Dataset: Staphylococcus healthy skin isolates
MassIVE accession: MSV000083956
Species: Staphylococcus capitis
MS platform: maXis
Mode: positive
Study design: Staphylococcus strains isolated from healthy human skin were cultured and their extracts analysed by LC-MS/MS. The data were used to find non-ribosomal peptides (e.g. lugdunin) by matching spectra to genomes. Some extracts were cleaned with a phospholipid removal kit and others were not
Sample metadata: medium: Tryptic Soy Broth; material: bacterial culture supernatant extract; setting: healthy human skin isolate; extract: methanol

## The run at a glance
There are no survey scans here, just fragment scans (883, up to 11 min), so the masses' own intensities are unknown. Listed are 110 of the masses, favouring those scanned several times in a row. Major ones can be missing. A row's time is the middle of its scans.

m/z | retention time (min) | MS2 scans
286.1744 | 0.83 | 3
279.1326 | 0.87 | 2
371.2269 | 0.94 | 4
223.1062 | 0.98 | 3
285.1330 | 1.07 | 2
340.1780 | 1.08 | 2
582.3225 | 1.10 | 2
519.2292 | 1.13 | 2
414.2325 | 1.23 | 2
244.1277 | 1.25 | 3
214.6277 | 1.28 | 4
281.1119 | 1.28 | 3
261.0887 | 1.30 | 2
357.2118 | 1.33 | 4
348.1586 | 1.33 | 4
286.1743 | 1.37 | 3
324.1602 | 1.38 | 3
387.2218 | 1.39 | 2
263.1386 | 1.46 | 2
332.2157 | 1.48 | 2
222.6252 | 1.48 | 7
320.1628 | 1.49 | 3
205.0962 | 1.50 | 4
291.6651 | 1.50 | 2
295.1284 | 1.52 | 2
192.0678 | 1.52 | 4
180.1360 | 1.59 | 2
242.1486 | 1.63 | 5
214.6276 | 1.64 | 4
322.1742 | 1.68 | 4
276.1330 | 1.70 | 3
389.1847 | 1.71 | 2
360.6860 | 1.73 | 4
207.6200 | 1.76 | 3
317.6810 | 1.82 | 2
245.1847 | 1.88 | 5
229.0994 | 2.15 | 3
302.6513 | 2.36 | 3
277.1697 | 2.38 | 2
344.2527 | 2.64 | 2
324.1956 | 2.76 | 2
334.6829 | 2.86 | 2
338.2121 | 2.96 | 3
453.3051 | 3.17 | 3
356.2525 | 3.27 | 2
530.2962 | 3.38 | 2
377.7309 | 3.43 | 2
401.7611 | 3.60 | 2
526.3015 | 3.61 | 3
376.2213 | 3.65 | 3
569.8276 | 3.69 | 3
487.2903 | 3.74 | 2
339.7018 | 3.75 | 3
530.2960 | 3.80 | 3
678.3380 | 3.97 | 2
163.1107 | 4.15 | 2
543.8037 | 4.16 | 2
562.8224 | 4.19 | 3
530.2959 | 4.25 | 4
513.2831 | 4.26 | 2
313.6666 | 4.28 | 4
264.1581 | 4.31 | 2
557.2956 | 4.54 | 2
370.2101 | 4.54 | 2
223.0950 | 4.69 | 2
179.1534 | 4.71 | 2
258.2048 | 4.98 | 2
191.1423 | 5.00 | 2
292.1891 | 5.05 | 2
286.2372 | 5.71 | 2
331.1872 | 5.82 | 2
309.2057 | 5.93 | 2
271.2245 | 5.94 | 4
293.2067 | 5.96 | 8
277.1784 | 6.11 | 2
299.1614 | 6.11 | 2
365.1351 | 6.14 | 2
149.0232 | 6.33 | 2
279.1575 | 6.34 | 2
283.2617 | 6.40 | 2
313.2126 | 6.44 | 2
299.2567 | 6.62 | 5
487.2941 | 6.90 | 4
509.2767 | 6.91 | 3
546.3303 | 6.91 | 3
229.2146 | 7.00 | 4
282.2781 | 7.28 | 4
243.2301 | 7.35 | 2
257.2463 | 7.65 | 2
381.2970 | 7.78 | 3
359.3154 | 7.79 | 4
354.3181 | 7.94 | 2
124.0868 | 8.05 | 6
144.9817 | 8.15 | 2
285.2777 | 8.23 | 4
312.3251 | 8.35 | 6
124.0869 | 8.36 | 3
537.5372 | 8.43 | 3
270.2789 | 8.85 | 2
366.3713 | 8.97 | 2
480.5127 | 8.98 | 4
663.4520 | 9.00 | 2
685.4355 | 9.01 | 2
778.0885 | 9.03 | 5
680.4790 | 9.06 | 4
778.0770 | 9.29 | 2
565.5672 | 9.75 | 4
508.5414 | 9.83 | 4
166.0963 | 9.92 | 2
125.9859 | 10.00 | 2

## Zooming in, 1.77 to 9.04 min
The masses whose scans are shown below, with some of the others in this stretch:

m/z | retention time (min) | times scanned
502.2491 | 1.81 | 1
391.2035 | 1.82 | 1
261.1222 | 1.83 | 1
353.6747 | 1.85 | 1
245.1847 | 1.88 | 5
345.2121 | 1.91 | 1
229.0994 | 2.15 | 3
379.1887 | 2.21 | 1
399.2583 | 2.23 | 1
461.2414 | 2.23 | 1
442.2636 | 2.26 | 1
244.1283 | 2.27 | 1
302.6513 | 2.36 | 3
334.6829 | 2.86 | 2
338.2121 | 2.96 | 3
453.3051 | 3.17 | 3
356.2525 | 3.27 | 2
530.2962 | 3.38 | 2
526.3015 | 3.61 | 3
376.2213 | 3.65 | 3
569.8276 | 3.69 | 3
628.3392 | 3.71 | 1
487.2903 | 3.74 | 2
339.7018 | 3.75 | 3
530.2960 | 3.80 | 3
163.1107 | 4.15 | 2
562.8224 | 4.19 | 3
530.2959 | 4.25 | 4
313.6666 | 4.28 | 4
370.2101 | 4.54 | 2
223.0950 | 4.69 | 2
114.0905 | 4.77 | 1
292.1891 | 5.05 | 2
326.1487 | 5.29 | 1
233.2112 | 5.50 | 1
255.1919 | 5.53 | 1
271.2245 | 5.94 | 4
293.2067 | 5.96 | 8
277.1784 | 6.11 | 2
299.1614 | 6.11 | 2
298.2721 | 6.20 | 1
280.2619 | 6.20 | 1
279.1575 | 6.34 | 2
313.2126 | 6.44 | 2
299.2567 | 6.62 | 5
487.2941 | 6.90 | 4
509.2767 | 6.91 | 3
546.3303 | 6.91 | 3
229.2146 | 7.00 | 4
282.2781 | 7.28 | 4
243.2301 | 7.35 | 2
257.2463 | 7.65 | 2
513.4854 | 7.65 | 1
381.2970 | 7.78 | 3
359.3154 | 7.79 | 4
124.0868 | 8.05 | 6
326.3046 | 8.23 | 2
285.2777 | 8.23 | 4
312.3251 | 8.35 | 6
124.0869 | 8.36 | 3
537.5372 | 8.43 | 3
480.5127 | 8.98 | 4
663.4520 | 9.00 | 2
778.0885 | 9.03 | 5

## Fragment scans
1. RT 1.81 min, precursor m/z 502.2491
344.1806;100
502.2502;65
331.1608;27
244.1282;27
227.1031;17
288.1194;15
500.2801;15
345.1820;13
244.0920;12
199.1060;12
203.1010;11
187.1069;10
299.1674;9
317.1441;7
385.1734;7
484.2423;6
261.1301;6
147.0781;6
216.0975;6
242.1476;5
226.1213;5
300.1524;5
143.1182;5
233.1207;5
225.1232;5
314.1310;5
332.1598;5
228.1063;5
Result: Unassigned.

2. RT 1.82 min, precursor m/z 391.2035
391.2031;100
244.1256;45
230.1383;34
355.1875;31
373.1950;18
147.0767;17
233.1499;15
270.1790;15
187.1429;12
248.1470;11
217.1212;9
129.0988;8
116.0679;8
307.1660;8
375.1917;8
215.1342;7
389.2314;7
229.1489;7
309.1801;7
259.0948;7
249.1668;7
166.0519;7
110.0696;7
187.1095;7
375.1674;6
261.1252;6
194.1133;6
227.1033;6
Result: Mass differences fit H2O to 373.1950, C6H10O5 to 229.1489.

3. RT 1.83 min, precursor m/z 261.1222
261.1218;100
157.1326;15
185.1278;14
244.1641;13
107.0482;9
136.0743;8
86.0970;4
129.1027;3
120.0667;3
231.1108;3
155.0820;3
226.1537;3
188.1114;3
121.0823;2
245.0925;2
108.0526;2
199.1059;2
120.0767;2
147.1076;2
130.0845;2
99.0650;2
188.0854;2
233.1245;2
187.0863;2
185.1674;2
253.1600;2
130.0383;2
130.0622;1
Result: Ion formula C14H17N2O3+; adduct and structure open. A better scan would help confirm this.

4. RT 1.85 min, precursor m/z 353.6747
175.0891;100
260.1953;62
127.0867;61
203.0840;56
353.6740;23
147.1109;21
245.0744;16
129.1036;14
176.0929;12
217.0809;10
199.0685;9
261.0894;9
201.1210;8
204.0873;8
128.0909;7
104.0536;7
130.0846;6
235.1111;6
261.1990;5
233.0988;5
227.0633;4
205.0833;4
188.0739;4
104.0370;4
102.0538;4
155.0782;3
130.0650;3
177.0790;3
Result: Fragments with one fitting formula: 147.1109 C6H15N2O2+, 129.1036 C6H13N2O+.

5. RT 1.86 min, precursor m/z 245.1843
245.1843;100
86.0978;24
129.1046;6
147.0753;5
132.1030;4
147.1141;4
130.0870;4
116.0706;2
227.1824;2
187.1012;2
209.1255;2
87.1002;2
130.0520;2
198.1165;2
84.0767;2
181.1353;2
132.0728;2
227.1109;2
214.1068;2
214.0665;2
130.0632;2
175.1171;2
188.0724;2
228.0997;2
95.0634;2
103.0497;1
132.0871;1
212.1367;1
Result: Best ion formula, uncertain: C12H25N2O3+. Confidence 0.61. Class: Carboxylic acids and derivatives.
Peak formulas, by exact mass: m/z 86.0978 C5H12N+; m/z 103.0497 C3H7N2O2+; m/z 116.0706 C5H10NO2+; m/z 130.0632 C9H8N+; m/z 130.0870 C6H12NO2+; m/z 132.1030 C6H14NO2+; m/z 147.0753 C5H11N2O3+ (loss of C7H14); m/z 147.1141 C6H15N2O2+ (loss of C6H10O); m/z 181.1353 C10H17N2O+; m/z 245.1843 precursor

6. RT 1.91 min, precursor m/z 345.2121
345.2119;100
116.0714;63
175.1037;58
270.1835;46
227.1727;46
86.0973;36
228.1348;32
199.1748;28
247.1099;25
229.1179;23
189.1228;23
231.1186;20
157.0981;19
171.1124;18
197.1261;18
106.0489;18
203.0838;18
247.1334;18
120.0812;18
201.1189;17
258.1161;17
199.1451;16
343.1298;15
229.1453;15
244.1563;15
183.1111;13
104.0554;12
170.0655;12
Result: Fragments with one fitting formula: 116.0714 C5H10NO2+, 106.0489 C3H8NO3+, 86.0973 C5H12N+. Possible markers: 86.0973 (leucine or isoleucine immonium).

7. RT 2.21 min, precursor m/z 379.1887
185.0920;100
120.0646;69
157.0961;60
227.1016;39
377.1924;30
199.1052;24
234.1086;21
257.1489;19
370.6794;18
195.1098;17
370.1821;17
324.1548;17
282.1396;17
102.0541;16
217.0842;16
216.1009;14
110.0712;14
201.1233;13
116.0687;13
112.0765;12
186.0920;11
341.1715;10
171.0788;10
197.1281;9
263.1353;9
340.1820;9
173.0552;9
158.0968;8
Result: Fragments with one fitting formula: 120.0646 C4H10NO3+, 116.0687 C5H10NO2+, 102.0541 C4H8NO2+.

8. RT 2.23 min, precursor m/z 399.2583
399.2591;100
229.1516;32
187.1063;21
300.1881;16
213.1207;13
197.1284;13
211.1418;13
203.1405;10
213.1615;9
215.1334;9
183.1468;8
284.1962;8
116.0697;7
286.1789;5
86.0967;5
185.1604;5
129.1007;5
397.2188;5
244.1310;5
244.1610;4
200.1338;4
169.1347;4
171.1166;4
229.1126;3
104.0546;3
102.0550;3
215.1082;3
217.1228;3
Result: Ion C19H35N4O5+, likely [M+H]+ of C19H34N4O5; structure open. Confidence 0.87. Class: Polypeptides. A better scan would help confirm this.
Peak formulas, by exact mass: m/z 86.0967 C5H12N+; m/z 102.0550 C4H8NO2+; m/z 116.0697 C5H10NO2+; m/z 129.1007 C6H13N2O+; m/z 169.1347 C9H17N2O+; m/z 171.1166 C13H15+; m/z 183.1468 C10H19N2O+; m/z 187.1063 C8H15N2O3+; m/z 197.1284 C10H17N2O2+; m/z 215.1082 C14H15O2+; m/z 217.1228 C14H17O2+; m/z 229.1516 C11H21N2O3+; m/z 244.1310 C10H18N3O4+; m/z 284.1962 C14H26N3O3+; m/z 300.1881 C14H26N3O4+ (loss of C5H9NO); m/z 399.2591 precursor

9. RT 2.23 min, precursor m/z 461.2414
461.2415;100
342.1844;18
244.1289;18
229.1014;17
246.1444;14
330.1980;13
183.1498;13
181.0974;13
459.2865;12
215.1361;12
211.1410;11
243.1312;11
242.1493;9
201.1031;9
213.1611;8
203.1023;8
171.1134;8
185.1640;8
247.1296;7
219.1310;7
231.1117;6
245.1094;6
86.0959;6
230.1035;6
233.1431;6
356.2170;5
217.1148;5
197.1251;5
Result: Ion C20H37N4O6S+, likely [M+H]+ of C20H36N4O6S; structure open. A better scan would help confirm this. Confidence 0.91.
Peak formulas, by exact mass: m/z 86.0959 C5H12N+; m/z 171.1134 C8H15N2O2+; m/z 181.0974 C9H13N2O2+; m/z 183.1498 C10H19N2O+; m/z 185.1640 C10H21N2O+; m/z 197.1251 C5H17N4O4+; m/z 203.1023 C8H15N2O4+; m/z 211.1410 C6H19N4O4+; m/z 231.1117 C13H15N2O2+; m/z 233.1431 C9H21N4OS+; m/z 242.1493 C11H20N3O3+; m/z 244.1289 C10H18N3O4+; m/z 246.1444 C10H20N3O4+; m/z 461.2415 precursor
Chance of each structure for C20H36N4O6S [M+H]+: 0.14 CSCCC(N)C(=O)N1CCCC1C(=O)NC(CC(C)C)C(=O)NC(C(=O)O)C(C)O (in silico); 0.05 CCC(C)C(NC(=O)C1CCCN1C(=O)C(N)CCSC)C(=O)NC(C(=O)O)C(C)O (in silico); 0.81 other

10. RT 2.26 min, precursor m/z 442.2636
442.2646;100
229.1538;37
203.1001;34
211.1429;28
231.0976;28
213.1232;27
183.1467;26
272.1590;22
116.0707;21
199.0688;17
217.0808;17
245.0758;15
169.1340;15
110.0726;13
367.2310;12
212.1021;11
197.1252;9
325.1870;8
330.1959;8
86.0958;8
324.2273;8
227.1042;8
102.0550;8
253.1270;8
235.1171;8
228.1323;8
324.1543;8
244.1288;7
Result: Best ion formula, uncertain: C20H36N5O6+. The call may need more than this one scan. Confidence 0.54.
Peak formulas, by exact mass: m/z 86.0958 C5H12N+; m/z 102.0550 C4H8NO2+; m/z 116.0707 C5H10NO2+; m/z 169.1340 C9H17N2O+; m/z 197.1252 C5H17N4O4+; m/z 211.1429 C11H19N2O2+; m/z 212.1021 C9H14N3O3+; m/z 213.1232 C10H17N2O3+; m/z 217.0808 C8H13N2O5+; m/z 229.1538 C11H21N2O3+; m/z 231.0976 C9H15N2O5+; m/z 244.1288 C10H18N3O4+; m/z 245.0758 C9H13N2O6+; m/z 324.1543 C15H22N3O5+; m/z 325.1870 C15H25N4O4+; m/z 330.1959 C17H24N5O2+; m/z 367.2310 C18H31N4O4+ (loss of C2H5NO2); m/z 442.2646 precursor

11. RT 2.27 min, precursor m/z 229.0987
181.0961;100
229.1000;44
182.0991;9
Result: Tentatively cyclo(methionylpropyl), CSCCC1NC(=O)C2CCCN2C1=O or a related isomer (C10H16N2O2S, [M+H]+). Confidence 0.58.
Peak formulas, by exact mass: m/z 181.0961 C9H13N2O2+ (loss of CH4S); m/z 229.1000 precursor

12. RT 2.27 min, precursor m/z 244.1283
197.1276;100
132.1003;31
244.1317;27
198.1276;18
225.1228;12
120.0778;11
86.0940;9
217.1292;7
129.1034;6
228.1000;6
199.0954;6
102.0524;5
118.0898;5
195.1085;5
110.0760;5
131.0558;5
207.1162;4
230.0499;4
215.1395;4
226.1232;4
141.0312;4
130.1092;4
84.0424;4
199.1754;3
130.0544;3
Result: Best ion formula, uncertain: C10H18N3O4+. A better scan would help confirm this.

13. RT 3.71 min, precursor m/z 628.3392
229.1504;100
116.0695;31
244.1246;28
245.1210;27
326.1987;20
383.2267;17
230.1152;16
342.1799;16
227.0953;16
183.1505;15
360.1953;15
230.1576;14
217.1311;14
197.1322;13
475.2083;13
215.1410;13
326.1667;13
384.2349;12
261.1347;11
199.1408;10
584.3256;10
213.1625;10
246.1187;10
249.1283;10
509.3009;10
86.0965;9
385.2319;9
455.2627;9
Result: Fragments with one fitting formula: 116.0695 C5H10NO2+, 86.0965 C5H12N+.

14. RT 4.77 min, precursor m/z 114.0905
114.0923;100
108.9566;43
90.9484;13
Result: Best ion formula, uncertain: C6H12NO+. Another ion of the same compound would help confirm this.

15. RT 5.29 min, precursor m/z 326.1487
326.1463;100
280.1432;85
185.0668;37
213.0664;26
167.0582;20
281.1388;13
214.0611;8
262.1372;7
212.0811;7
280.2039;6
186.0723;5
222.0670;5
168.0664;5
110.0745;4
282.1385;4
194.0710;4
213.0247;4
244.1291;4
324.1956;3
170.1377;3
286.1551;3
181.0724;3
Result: Ion C18H20N3O3+, likely [M+H]+ of C18H19N3O3; structure open. Confidence 0.94.
Peak formulas, by exact mass: m/z 168.0664 C8H10NO3+; m/z 194.0710 C12H8N3+; m/z 212.0811 C12H10N3O+; m/z 213.0664 C12H9N2O2+; m/z 214.0611 C11H8N3O2+; m/z 222.0670 C13H8N3O+; m/z 280.1432 C17H18N3O+ (loss of CH2O2); m/z 326.1463 precursor
Chance of each structure for C18H19N3O3 [M+H]+: 0.51 CC(C)CC(NC(=O)c1cc2c(cn1)[nH]c1ccccc12)C(=O)O; 0.07 CCC(C)C(NC(=O)c1cc2c(cn1)[nH]c1ccccc12)C(=O)O; 0.42 other

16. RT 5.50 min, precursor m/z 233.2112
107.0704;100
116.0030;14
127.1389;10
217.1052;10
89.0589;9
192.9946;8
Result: Fragments with one fitting formula: 89.0589 C4H9O2+. Formula candidates: C13H29O3+, score 0.23.

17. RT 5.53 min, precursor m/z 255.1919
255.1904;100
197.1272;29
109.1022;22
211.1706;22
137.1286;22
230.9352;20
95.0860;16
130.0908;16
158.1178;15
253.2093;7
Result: Fragments with one fitting formula: 109.1022 C8H13+, 95.0860 C7H11+.

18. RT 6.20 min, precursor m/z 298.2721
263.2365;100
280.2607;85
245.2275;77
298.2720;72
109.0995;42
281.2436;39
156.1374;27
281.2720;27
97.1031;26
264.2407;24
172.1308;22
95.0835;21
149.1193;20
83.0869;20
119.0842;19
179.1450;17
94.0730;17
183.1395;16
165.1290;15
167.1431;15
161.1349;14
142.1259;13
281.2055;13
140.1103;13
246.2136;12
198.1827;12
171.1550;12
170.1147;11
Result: Ion formula C18H36NO2+; adduct and structure open. Confidence 0.95.
Peak formulas, by exact mass: m/z 83.0869 C6H11+; m/z 109.0995 C8H13+; m/z 119.0842 C9H11+; m/z 156.1374 C9H18NO+; m/z 167.1431 C11H19O+; m/z 183.1395 C11H19O2+; m/z 198.1827 C12H24NO+; m/z 245.2275 C18H29+ (loss of 2 H2O + NH3); m/z 263.2365 C18H31O+ (loss of H2O + NH3); m/z 280.2607 C18H34NO+ (loss of H2O); m/z 298.2720 precursor

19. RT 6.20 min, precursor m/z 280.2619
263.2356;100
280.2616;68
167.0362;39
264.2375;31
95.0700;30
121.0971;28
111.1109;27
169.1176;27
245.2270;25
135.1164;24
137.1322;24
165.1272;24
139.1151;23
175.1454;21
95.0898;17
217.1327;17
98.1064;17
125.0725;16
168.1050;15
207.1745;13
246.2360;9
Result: Best ion formula, uncertain: C18H34NO+.

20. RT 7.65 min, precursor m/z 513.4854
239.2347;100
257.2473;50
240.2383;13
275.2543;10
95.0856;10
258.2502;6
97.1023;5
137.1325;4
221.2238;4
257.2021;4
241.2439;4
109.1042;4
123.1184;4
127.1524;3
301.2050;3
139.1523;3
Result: Ion formula C32H65O4+; adduct and structure open. Confidence 1.00.
Peak formulas, by exact mass: m/z 95.0856 C7H11+; m/z 97.1023 C7H13+; m/z 137.1325 C10H17+; m/z 221.2238 C16H29+; m/z 239.2347 C16H31O+; m/z 257.2473 C16H33O2+

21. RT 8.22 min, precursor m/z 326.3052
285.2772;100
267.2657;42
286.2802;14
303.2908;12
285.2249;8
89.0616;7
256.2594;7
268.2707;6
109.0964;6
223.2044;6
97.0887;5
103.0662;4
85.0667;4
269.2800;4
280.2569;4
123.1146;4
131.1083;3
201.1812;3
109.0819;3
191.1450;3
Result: Ion formula C20H40NO2+; adduct and structure open. Confidence 0.97.
Peak formulas, by exact mass: m/z 223.2044 C15H27O+; m/z 267.2657 C18H35O+ (loss of C2H5NO); m/z 285.2772 C18H37O2+ (loss of C2H3N)

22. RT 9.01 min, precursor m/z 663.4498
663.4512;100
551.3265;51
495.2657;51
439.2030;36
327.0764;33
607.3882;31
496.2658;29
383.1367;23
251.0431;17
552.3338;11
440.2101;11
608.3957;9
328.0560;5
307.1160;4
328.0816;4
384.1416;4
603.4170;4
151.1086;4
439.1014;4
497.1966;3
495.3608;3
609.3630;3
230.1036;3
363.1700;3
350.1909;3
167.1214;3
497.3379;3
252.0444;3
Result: C42H63O4P, [M+H]+: Tris(2,4-di-tert-butylphenyl)phosphate or an isomer (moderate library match). CC(C)(C)c1ccc(OP(=O)(Oc2ccc(C(C)(C)C)cc2C(C)(C)C)Oc2ccc(C(C)(C)C)cc2C(C)(C)C)c(C(C)(C)C)c1.
Peak formulas, by exact mass: m/z 383.1367 C22H24O4P+; m/z 439.2030 C26H32O4P+; m/z 495.2657 C30H40O4P+; m/z 551.3265 C34H48O4P+; m/z 607.3882 C38H56O4P+ (loss of C4H8); m/z 663.4512 precursor

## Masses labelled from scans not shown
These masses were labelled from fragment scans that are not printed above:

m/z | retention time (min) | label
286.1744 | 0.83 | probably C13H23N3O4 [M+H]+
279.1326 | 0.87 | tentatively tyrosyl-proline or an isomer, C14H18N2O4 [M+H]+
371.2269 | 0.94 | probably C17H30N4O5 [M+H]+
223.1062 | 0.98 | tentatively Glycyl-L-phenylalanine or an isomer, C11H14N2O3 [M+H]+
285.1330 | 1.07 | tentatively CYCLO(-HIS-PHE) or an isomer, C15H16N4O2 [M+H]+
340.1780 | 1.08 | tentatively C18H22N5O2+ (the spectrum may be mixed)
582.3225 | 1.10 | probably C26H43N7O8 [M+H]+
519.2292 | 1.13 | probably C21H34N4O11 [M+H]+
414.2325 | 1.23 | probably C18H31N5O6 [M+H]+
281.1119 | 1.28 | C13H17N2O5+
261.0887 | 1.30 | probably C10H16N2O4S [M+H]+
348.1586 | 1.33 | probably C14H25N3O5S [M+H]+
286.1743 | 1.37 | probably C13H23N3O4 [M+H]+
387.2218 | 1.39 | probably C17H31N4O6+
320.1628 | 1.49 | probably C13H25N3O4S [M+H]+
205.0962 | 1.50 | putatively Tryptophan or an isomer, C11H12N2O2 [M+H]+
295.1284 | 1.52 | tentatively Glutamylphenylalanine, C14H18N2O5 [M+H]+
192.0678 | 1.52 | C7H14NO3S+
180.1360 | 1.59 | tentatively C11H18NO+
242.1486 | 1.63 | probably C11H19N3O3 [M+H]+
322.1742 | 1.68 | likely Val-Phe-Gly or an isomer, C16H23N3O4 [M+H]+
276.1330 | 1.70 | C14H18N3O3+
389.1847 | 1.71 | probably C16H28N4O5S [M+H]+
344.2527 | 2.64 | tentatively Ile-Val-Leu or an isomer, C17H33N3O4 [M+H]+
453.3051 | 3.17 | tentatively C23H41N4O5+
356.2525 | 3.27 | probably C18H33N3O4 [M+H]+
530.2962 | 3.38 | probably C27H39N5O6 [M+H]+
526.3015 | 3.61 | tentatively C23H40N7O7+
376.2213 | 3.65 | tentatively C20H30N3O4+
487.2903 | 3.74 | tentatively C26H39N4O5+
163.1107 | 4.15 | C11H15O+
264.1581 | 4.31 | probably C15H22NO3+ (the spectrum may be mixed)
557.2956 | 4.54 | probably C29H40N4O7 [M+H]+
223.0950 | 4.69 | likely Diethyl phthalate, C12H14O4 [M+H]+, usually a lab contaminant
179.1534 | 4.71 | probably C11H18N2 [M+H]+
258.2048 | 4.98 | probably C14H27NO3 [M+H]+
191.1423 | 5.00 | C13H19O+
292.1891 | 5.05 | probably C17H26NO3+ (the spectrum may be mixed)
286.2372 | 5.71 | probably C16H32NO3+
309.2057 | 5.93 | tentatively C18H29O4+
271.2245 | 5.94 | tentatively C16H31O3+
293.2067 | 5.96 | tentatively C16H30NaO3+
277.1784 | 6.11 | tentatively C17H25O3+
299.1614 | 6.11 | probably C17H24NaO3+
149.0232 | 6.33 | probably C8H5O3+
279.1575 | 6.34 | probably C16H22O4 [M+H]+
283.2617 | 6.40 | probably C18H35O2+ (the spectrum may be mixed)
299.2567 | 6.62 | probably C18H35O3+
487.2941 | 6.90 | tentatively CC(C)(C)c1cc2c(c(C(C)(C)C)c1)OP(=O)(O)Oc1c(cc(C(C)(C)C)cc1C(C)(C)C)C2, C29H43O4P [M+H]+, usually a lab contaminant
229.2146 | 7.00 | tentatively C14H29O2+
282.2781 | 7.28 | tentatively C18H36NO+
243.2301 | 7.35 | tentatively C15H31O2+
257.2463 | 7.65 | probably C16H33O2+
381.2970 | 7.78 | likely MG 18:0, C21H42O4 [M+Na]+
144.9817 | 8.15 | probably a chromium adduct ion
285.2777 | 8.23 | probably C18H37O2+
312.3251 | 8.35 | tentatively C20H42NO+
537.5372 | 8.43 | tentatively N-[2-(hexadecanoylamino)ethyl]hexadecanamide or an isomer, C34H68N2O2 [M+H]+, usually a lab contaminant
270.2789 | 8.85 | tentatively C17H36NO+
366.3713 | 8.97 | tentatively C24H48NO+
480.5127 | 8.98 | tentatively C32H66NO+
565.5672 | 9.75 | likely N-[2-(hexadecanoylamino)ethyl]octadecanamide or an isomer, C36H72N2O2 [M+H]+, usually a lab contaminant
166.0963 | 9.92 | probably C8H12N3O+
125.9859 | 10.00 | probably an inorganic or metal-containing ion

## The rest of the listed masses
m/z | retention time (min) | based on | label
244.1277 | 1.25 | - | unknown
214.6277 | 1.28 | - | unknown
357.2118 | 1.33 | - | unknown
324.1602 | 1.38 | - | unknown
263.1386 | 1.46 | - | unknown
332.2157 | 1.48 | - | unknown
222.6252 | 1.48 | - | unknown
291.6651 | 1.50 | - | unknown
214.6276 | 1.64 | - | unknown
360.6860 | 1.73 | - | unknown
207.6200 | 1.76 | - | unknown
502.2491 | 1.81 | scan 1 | unknown
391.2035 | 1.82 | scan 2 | unknown
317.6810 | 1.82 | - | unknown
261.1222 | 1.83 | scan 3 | probably C14H17N2O3+
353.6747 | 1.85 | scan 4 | unknown
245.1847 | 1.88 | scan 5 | tentatively C12H25N2O3+
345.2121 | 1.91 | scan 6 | unknown
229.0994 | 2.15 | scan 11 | tentatively cyclo(methionylpropyl) or an isomer, C10H16N2O2S [M+H]+
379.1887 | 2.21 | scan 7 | unknown
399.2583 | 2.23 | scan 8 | probably C19H34N4O5 [M+H]+
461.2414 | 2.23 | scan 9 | probably C20H36N4O6S [M+H]+
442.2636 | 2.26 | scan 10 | tentatively C20H36N5O6+
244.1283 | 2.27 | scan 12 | tentatively C10H18N3O4+
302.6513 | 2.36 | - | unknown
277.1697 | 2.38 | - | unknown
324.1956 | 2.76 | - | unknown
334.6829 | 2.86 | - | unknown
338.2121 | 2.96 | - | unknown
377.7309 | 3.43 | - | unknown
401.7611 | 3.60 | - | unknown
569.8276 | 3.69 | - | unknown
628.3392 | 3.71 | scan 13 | unknown
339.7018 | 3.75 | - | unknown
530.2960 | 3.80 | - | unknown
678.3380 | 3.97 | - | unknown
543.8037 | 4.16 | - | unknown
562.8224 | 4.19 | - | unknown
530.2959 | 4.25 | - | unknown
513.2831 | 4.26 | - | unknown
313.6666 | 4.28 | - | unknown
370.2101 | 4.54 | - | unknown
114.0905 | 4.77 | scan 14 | tentatively C6H12NO+
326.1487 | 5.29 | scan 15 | probably C18H19N3O3 [M+H]+
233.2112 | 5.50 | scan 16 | unknown
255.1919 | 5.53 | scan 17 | unknown
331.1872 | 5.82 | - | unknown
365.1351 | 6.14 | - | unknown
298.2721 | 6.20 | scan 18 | C18H36NO2+
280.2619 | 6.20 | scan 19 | tentatively C18H34NO+
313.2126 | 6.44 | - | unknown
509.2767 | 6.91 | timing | probably [M+Na]+ of the molecule that gives 487.2941 (C29H43O4P), usually a lab contaminant
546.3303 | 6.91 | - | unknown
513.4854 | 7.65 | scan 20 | C32H65O4+
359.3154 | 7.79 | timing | probably [M+H]+ of the molecule that gives 381.2970 (likely MG 18:0)
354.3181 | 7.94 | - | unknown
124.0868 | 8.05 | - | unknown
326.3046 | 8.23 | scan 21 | C20H40NO2+
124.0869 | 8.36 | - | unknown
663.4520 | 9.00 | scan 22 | tentatively Tris(2,4-di-tert-butylphenyl)phosphate or an isomer, C42H63O4P [M+H]+, usually a lab contaminant
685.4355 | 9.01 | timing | probably [M+Na]+ of the molecule that gives 663.4520 (tentatively Tris(2,4-di-tert-butylphenyl)phosphate or an isomer), usually a lab contaminant
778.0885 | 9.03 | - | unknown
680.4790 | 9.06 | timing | probably [M+NH4]+ of the molecule that gives 663.4520 (tentatively Tris(2,4-di-tert-butylphenyl)phosphate or an isomer), usually a lab contaminant
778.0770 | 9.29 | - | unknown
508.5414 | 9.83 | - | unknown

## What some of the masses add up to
- At 6.90 min, 2 masses probably come from one molecule, tentatively CC(C)(C)c1cc2c(c(C(C)(C)C)c1)OP(=O)(O)Oc1c(cc(C(C)(C)C)cc1C(C)(C)C)C2 (C29H43O4P), usually a lab contaminant: 487.2941 [M+H]+ and 509.2767 [M+Na]+.
- At 7.78 min, 2 masses probably come from one molecule, likely MG 18:0 (C21H42O4): 381.2970 [M+Na]+ and 359.3154 [M+H]+.
- At 9.00 min, 3 masses probably come from one molecule, tentatively Tris(2,4-di-tert-butylphenyl)phosphate or an isomer (C42H63O4P), usually a lab contaminant: 663.4520 [M+H]+, 685.4355 [M+Na]+ and 680.4790 [M+NH4]+.